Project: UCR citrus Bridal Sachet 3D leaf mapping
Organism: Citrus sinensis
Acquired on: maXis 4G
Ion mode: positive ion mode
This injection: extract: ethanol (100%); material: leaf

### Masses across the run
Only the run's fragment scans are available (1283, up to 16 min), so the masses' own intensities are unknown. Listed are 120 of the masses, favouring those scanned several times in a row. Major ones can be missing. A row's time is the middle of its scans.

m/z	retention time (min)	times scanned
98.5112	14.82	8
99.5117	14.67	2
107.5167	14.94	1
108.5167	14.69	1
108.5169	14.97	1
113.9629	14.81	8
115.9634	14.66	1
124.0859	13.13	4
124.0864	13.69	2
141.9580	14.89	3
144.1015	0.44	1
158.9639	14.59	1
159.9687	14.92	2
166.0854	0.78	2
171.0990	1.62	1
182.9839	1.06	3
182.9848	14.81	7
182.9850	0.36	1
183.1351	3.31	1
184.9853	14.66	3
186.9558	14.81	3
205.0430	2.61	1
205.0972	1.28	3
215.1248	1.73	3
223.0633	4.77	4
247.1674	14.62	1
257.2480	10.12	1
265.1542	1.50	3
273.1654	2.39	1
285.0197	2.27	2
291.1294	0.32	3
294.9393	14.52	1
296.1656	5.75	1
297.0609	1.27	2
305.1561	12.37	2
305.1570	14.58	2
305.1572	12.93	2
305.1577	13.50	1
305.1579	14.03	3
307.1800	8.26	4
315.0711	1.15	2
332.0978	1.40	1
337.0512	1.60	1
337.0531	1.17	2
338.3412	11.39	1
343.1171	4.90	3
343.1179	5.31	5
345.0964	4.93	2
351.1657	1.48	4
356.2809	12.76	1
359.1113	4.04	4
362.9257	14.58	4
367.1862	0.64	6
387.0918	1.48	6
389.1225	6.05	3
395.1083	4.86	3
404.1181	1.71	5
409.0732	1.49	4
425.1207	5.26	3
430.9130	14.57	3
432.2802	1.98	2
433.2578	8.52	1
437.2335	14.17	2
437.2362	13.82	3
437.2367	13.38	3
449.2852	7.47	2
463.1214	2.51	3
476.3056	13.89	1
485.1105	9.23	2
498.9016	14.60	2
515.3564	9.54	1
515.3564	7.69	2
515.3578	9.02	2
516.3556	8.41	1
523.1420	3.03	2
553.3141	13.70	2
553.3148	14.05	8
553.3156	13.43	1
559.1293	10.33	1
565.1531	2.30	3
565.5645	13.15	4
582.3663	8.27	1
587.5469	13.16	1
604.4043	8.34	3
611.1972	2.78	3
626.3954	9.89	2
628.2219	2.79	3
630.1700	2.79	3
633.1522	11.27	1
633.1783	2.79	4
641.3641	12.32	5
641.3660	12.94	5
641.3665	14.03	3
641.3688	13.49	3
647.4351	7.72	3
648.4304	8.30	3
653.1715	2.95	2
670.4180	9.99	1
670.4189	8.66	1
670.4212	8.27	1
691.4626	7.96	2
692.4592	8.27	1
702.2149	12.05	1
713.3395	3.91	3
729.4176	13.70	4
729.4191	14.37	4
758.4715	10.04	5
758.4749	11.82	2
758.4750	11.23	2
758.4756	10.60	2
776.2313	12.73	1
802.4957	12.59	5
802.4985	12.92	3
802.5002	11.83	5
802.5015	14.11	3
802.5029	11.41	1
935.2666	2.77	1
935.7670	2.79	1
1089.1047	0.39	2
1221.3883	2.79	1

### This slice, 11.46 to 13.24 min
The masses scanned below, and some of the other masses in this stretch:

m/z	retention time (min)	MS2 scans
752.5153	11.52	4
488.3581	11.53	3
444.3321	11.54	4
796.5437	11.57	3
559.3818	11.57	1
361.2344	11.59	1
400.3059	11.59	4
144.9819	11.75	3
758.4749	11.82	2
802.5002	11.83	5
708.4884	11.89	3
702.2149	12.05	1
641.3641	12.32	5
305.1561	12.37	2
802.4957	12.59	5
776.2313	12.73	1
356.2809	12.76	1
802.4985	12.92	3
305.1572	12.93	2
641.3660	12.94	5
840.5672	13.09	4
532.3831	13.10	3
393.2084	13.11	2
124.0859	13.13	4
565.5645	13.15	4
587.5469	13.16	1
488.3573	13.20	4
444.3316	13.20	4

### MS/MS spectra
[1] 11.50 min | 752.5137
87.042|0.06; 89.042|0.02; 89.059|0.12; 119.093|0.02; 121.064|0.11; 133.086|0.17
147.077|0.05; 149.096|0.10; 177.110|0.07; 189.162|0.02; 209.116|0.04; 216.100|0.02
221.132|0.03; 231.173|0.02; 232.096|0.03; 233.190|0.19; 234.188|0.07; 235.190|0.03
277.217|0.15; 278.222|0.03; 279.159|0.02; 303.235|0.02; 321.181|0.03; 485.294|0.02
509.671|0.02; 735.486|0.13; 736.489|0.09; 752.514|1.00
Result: Tentative composition C38H74NO13+. A better scan would help confirm this. Estimated probability 0.82.
Annotated peaks:
  87.042 = C4H7O2+
  89.059 = C4H9O2+
  121.064 = C8H9O+
  133.086 = C6H13O3+
  149.096 = C10H13O+
  177.110 = C8H17O4+
  189.162 = C14H21+
  209.116 = C12H17O3+
  216.100 = C13H14NO2+
  221.132 = C17H17+
  231.173 = C16H23O+
  232.096 = C13H14NO3+
  277.217 = C18H29O2+
  279.159 = C16H23O4+
  321.181 = C22H25O2+
  485.294 = C22H45O11+
  735.486 = C38H71O13+ (NH3 lost)
  736.489 = C37H70NO13+ (CH4 lost)
  752.514 = C38H74NO13+ (precursor)

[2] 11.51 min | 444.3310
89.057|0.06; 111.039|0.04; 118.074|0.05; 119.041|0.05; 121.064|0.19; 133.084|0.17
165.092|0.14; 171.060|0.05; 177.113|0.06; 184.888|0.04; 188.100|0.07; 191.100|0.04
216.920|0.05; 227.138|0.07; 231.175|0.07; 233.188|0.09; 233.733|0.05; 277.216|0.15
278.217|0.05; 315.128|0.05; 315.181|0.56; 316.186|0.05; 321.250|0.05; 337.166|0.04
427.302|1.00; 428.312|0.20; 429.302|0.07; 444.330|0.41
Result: [M+NH4]+ of C24H42O6, probably CC(C)(C)CC(C)(C)c1ccc(OCCOCCOCCOCCOCCO)cc1. Estimated probability 0.72. Class: Benzene and substituted derivatives.
Annotated peaks:
  121.064 = C8H9O+
  165.092 = C10H13O2+
  231.175 = C16H23O+
  315.181 = C16H27O6+ (piece *c1ccc(OCCOCCOCCOCCOCCO)cc1)
  427.302 = C24H43O6+ (NH3 lost)
  444.330 = C24H46NO6+ (precursor)
Structure candidates for C24H42O6 [M+NH4]+, most likely first:
  CC(C)(C)CC(C)(C)c1ccc(OCCOCCOCCOCCOCCO)cc1 (72%)
  CCCCCC(C)(C)c1ccc(OCCOCCOCCOCCOCCO)cc1 (5%)
  something else (23%)

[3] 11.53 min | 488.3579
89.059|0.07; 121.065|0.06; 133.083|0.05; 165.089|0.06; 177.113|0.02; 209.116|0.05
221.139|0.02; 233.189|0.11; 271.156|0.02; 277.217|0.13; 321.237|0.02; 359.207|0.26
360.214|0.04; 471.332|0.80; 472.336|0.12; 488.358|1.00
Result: [M+NH4]+ of C26H46O7, probably CC(C)(C)CC(C)(C)c1ccc(OCCOCCOCCOCCOCCOCCO)cc1. Estimated probability 0.77. Class: Benzene and substituted derivatives.
Annotated peaks:
  121.065 = C8H9O+
  165.089 = C10H13O2+
  209.116 = C12H17O3+
  359.207 = C18H31O7+ (piece *c1ccc(OCCOCCOCCOCCOCCOCCO)cc1)
  471.332 = C26H47O7+ (NH3 lost)
  488.358 = C26H50NO7+ (precursor)
Structure candidates for C26H46O7 [M+NH4]+, most likely first:
  CC(C)(C)CC(C)(C)c1ccc(OCCOCCOCCOCCOCCOCCO)cc1 (77%)
  something else (23%)

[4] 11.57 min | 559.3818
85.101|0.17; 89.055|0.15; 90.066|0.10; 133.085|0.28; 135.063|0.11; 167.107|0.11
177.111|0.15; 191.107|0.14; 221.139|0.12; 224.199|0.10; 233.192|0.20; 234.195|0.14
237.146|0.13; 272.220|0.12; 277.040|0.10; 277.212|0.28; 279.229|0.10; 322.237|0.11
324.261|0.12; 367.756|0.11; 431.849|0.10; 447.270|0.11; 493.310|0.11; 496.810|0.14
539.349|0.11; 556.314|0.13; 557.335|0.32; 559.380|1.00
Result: Tentative composition C30H55O9+. A better scan would help confirm this.

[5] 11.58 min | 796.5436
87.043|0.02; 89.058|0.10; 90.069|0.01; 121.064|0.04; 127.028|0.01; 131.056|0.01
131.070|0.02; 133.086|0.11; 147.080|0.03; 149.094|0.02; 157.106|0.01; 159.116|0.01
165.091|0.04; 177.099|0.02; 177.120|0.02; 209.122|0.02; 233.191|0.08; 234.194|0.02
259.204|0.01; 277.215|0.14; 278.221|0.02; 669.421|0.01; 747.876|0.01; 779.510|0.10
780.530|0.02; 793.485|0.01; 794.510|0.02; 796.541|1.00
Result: Tentatively Triton X-100.13, CC(C)(C)CC(C)(C)c1ccc(OCCOCCOCCOCCOCCOCCOCCOCCOCCOCCOCCOCCOCCO)cc1 or a related isomer (C40H74O14, [M+NH4]+). A better scan would help confirm this. Estimated probability 0.51.
Annotated peaks:
  87.043 = C4H7O2+
  89.058 = C4H9O2+
  121.064 = C8H9O+
  131.070 = C6H11O3+
  133.086 = C6H13O3+
  147.080 = C10H11O+
  159.116 = C12H15+
  165.091 = C10H13O2+
  259.204 = C18H27O+
  277.215 = C18H29O2+
  779.510 = C40H75O14+ (NH3 lost)
  796.541 = C40H78NO14+ (precursor)
Structure candidates for C40H74O14 [M+NH4]+, most likely first:
  Triton X-100.13, CC(C)(C)CC(C)(C)c1ccc(OCCOCCOCCOCCOCCOCCOCCOCCOCCOCCOCCOCCOCCO)cc1 (30%)
  CCCCCCCCc1ccc(OCCOCCOCCOCCOCCOCCOCCOCCOCCOCCOCCOCCOCCO)cc1 (12%)
  something else (58%)

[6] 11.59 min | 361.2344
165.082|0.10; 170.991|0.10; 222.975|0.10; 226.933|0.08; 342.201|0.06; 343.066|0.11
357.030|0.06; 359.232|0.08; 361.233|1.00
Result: Tentative composition C22H33O4+. A better scan would help confirm this.

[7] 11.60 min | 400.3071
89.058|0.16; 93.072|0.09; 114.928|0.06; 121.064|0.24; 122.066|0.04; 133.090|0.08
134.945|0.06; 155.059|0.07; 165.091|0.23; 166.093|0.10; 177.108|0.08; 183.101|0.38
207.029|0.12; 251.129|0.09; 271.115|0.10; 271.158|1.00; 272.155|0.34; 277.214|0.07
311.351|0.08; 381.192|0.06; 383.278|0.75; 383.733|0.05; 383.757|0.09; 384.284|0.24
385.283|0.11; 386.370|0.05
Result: Tentative composition C22H42NO5+. Estimated probability 0.73.
Annotated peaks:
  121.064 = C8H9O+
  165.091 = C10H13O2+
  183.101 = C10H15O3+
  383.278 = C22H39O5+ (NH3 lost)

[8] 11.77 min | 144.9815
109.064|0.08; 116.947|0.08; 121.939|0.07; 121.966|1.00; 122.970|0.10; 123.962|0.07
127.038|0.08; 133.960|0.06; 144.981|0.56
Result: Reads as inorganic or metal-containing ion. Estimated probability 0.80.

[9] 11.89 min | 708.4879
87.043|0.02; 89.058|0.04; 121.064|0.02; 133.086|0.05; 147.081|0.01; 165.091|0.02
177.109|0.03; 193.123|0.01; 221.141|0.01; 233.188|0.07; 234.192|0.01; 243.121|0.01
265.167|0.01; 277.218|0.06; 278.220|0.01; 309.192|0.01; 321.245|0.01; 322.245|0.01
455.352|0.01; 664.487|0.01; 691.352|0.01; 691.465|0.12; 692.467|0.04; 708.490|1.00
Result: Tentatively Octoxynol-11, CC(C)(C)CC(C)(C)c1ccc(OCCOCCOCCOCCOCCOCCOCCOCCOCCOCCOCCO)cc1 (C36H66O12, [M+NH4]+). Estimated probability 0.51.
Annotated peaks:
  87.043 = C4H7O2+
  89.058 = C4H9O2+
  121.064 = C8H9O+
  133.086 = C6H13O3+
  147.081 = C10H11O+
  165.091 = C10H13O2+
  193.123 = C12H17O2+
  243.121 = C12H19O5+
  691.465 = C36H67O12+ (NH3 lost)
  708.490 = C36H70NO12+ (precursor)
Structure candidates for C36H66O12 [M+NH4]+, most likely first:
  Octoxynol-11, CC(C)(C)CC(C)(C)c1ccc(OCCOCCOCCOCCOCCOCCOCCOCCOCCOCCOCCO)cc1 (51%)
  CCCCCCCCc1ccc(OCCOCCOCCOCCOCCOCCOCCOCCOCCOCCOCCO)cc1 (11%)
  something else (38%)

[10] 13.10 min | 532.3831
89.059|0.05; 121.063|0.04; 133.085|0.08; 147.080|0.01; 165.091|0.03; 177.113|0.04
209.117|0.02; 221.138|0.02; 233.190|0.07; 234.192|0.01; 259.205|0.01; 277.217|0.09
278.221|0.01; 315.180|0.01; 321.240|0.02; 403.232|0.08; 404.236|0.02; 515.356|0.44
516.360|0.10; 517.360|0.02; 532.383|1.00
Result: [M+NH4]+ of C28H50O8, probably CC(C)(C)CC(C)(C)c1ccc(OCCOCCOCCOCCOCCOCCOCCO)cc1. Estimated probability 0.76. Class: Benzene and substituted derivatives.
Annotated peaks:
  121.063 = C8H9O+
  165.091 = C10H13O2+
  277.217 = C18H29O2+ (piece *CCOCCOc1ccc(C(C)(C)CC(C)(C)C)cc1)
  403.232 = C20H35O8+ (piece *c1ccc(OCCOCCOCCOCCOCCOCCOCCO)cc1)
  515.356 = C28H51O8+ (NH3 lost)
  532.383 = C28H54NO8+ (precursor)
Structure candidates for C28H50O8 [M+NH4]+, most likely first:
  CC(C)(C)CC(C)(C)c1ccc(OCCOCCOCCOCCOCCOCCOCCO)cc1 (76%)
  CCCCCC(C)(C)c1ccc(OCCOCCOCCOCCOCCOCCOCCO)cc1 (4%)
  something else (20%)

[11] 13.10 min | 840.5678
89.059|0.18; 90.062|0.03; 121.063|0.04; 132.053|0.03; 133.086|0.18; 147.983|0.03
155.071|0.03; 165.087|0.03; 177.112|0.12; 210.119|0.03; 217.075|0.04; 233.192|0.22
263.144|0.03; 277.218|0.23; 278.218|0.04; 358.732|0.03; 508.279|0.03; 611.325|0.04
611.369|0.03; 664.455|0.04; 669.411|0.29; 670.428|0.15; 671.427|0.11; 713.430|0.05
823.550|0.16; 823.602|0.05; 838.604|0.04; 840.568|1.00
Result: Composition C42H82NO15+; not identified further. A better scan would help confirm this.

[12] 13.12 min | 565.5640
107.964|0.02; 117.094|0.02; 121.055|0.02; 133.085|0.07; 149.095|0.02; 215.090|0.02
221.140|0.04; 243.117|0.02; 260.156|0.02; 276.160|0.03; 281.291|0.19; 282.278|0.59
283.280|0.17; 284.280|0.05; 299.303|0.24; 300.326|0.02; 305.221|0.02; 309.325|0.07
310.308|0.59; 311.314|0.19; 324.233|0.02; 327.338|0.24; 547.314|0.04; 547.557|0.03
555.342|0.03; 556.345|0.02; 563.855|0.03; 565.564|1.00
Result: Likely N-[2-(hexadecanoylamino)ethyl]octadecanamide, CCCCCCCCCCCCCCCCCC(=O)NCCNC(=O)CCCCCCCCCCCCCCC or a close isomer (C36H72N2O2, [M+H]+). Estimated probability 0.71.
Annotated peaks:
  282.278 = C18H36NO+
  299.303 = C18H39N2O+
  309.325 = C20H41N2+
  310.308 = C20H40NO+
  327.338 = C20H43N2O+
  547.557 = C36H71N2O+ (H2O lost)
  565.564 = C36H73N2O2+ (precursor)

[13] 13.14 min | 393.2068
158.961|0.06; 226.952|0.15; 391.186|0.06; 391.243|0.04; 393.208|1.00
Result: Composition C16H34NaO9+; not identified further. This ion alone may not settle the call.

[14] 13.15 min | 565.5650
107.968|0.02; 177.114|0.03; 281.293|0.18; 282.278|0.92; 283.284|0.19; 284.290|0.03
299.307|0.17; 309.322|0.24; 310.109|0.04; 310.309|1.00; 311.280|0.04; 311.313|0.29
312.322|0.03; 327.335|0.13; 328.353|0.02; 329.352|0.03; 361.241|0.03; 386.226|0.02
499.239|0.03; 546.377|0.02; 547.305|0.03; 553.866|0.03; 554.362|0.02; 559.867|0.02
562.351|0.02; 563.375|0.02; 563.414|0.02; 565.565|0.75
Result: Likely N-[2-(hexadecanoylamino)ethyl]octadecanamide, CCCCCCCCCCCCCCCCCC(=O)NCCNC(=O)CCCCCCCCCCCCCCC or a close isomer (C36H72N2O2, [M+H]+). Estimated probability 0.72.
Annotated peaks:
  281.293 = C18H37N2+
  282.278 = C18H36NO+
  299.307 = C18H39N2O+
  309.322 = C20H41N2+
  310.309 = C20H40NO+
  327.335 = C20H43N2O+
  565.565 = C36H73N2O2+ (precursor)

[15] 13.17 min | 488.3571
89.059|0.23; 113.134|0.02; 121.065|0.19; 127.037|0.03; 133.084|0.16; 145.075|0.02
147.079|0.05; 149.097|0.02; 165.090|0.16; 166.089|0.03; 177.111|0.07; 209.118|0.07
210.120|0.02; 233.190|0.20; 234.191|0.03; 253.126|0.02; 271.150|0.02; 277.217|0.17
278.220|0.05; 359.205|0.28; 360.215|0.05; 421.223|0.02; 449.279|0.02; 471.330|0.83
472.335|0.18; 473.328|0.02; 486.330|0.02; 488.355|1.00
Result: [M+NH4]+ of C26H46O7, probably CC(C)(C)CC(C)(C)c1ccc(OCCOCCOCCOCCOCCOCCO)cc1. Estimated probability 0.75. Class: Benzene and substituted derivatives.
Annotated peaks:
  121.065 = C8H9O+
  147.079 = C10H11O+
  165.090 = C10H13O2+
  209.118 = C12H17O3+
  359.205 = C18H31O7+ (piece *c1ccc(OCCOCCOCCOCCOCCOCCO)cc1)
  471.330 = C26H47O7+ (NH3 lost)
  488.355 = C26H50NO7+ (precursor)
Structure candidates for C26H46O7 [M+NH4]+, most likely first:
  CC(C)(C)CC(C)(C)c1ccc(OCCOCCOCCOCCOCCOCCO)cc1 (75%)
  something else (25%)

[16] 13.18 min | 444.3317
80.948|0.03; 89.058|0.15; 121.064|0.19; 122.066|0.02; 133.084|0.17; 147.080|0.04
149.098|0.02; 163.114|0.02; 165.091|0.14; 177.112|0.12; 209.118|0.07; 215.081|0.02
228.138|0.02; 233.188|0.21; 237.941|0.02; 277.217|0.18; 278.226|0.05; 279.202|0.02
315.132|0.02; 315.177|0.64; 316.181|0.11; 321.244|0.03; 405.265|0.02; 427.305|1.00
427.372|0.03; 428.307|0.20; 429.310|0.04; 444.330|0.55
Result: [M+NH4]+ of C24H42O6, probably CC(C)(C)CC(C)(C)c1ccc(OCCOCCOCCOCCOCCO)cc1. Estimated probability 0.74. Class: Benzene and substituted derivatives.
Annotated peaks:
  121.064 = C8H9O+
  147.080 = C10H11O+
  165.091 = C10H13O2+
  209.118 = C12H17O3+
  315.177 = C16H27O6+ (piece *c1ccc(OCCOCCOCCOCCOCCO)cc1)
  427.305 = C24H43O6+ (NH3 lost)
  444.330 = C24H46NO6+ (precursor)
Structure candidates for C24H42O6 [M+NH4]+, most likely first:
  CC(C)(C)CC(C)(C)c1ccc(OCCOCCOCCOCCOCCO)cc1 (74%)
  CCCCCC(C)(C)c1ccc(OCCOCCOCCOCCOCCO)cc1 (5%)
  something else (21%)

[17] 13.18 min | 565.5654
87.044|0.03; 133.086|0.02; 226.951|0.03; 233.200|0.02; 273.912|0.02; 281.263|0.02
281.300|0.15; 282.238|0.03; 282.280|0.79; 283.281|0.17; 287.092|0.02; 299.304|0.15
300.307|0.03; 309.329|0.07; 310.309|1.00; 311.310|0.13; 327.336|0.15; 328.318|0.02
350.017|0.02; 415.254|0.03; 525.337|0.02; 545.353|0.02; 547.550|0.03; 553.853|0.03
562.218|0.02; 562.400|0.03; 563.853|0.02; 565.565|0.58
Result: Likely N-[2-(hexadecanoylamino)ethyl]octadecanamide, CCCCCCCCCCCCCCCCCC(=O)NCCNC(=O)CCCCCCCCCCCCCCC or a close isomer (C36H72N2O2, [M+H]+). Estimated probability 0.72.
Annotated peaks:
  282.280 = C18H36NO+
  299.304 = C18H39N2O+
  310.309 = C20H40NO+
  327.336 = C20H43N2O+
  565.565 = C36H73N2O2+ (precursor)

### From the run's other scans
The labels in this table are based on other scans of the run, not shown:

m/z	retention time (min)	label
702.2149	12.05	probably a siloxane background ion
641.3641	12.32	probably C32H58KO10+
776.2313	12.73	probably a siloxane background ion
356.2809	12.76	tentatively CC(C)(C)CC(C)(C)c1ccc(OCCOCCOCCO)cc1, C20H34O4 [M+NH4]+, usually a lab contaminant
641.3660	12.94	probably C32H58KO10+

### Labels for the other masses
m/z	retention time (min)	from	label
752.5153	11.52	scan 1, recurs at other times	tentatively C38H74NO13+ (perhaps background, or a peak's tail)
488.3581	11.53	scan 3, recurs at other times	likely CC(C)(C)CC(C)(C)c1ccc(OCCOCCOCCOCCOCCOCCO)cc1, C26H46O7 [M+NH4]+, usually a lab contaminant (perhaps background, or a peak's tail)
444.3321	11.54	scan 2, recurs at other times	likely CC(C)(C)CC(C)(C)c1ccc(OCCOCCOCCOCCOCCO)cc1, C24H42O6 [M+NH4]+, usually a lab contaminant (perhaps background, or a peak's tail)
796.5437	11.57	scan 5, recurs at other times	tentatively Triton X-100.13 or an isomer, C40H74O14 [M+NH4]+, usually a lab contaminant (perhaps background, or a peak's tail)
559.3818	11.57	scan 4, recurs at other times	tentatively C30H55O9+ (perhaps background, or a peak's tail)
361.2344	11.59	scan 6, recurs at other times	tentatively C22H33O4+ (perhaps background, or a peak's tail)
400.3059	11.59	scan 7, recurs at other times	tentatively C22H42NO5+ (perhaps background, or a peak's tail)
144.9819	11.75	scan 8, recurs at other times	probably an inorganic or metal-containing ion (perhaps background, or a peak's tail)
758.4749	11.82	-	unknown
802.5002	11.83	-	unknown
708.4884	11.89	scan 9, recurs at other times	tentatively Octoxynol-11, C36H66O12 [M+NH4]+, usually a lab contaminant (perhaps background, or a peak's tail)
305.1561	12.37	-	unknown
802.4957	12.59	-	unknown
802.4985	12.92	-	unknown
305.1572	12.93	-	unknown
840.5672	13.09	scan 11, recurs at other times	probably C42H82NO15+ (perhaps background, or a peak's tail)
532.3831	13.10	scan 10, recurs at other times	likely CC(C)(C)CC(C)(C)c1ccc(OCCOCCOCCOCCOCCOCCOCCO)cc1, C28H50O8 [M+NH4]+, usually a lab contaminant (perhaps background, or a peak's tail)
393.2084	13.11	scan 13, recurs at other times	probably C16H34NaO9+ (perhaps background, or a peak's tail)
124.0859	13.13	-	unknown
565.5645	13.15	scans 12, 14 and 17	likely N-[2-(hexadecanoylamino)ethyl]octadecanamide or an isomer, C36H72N2O2 [M+H]+, usually a lab contaminant
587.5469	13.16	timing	probably [M+Na]+ of the molecule that gives 565.5645 (likely N-[2-(hexadecanoylamino)ethyl]octadecanamide or an isomer), usually a lab contaminant
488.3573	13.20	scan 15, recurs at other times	likely CC(C)(C)CC(C)(C)c1ccc(OCCOCCOCCOCCOCCOCCO)cc1, C26H46O7 [M+NH4]+, usually a lab contaminant (perhaps background, or a peak's tail)
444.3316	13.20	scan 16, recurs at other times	likely CC(C)(C)CC(C)(C)c1ccc(OCCOCCOCCOCCOCCO)cc1, C24H42O6 [M+NH4]+, usually a lab contaminant (perhaps background, or a peak's tail)

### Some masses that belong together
- At 13.15 min, 2 masses probably come from one molecule, likely N-[2-(hexadecanoylamino)ethyl]octadecanamide or an isomer (C36H72N2O2), usually a lab contaminant: 565.5645 [M+H]+ and 587.5469 [M+Na]+.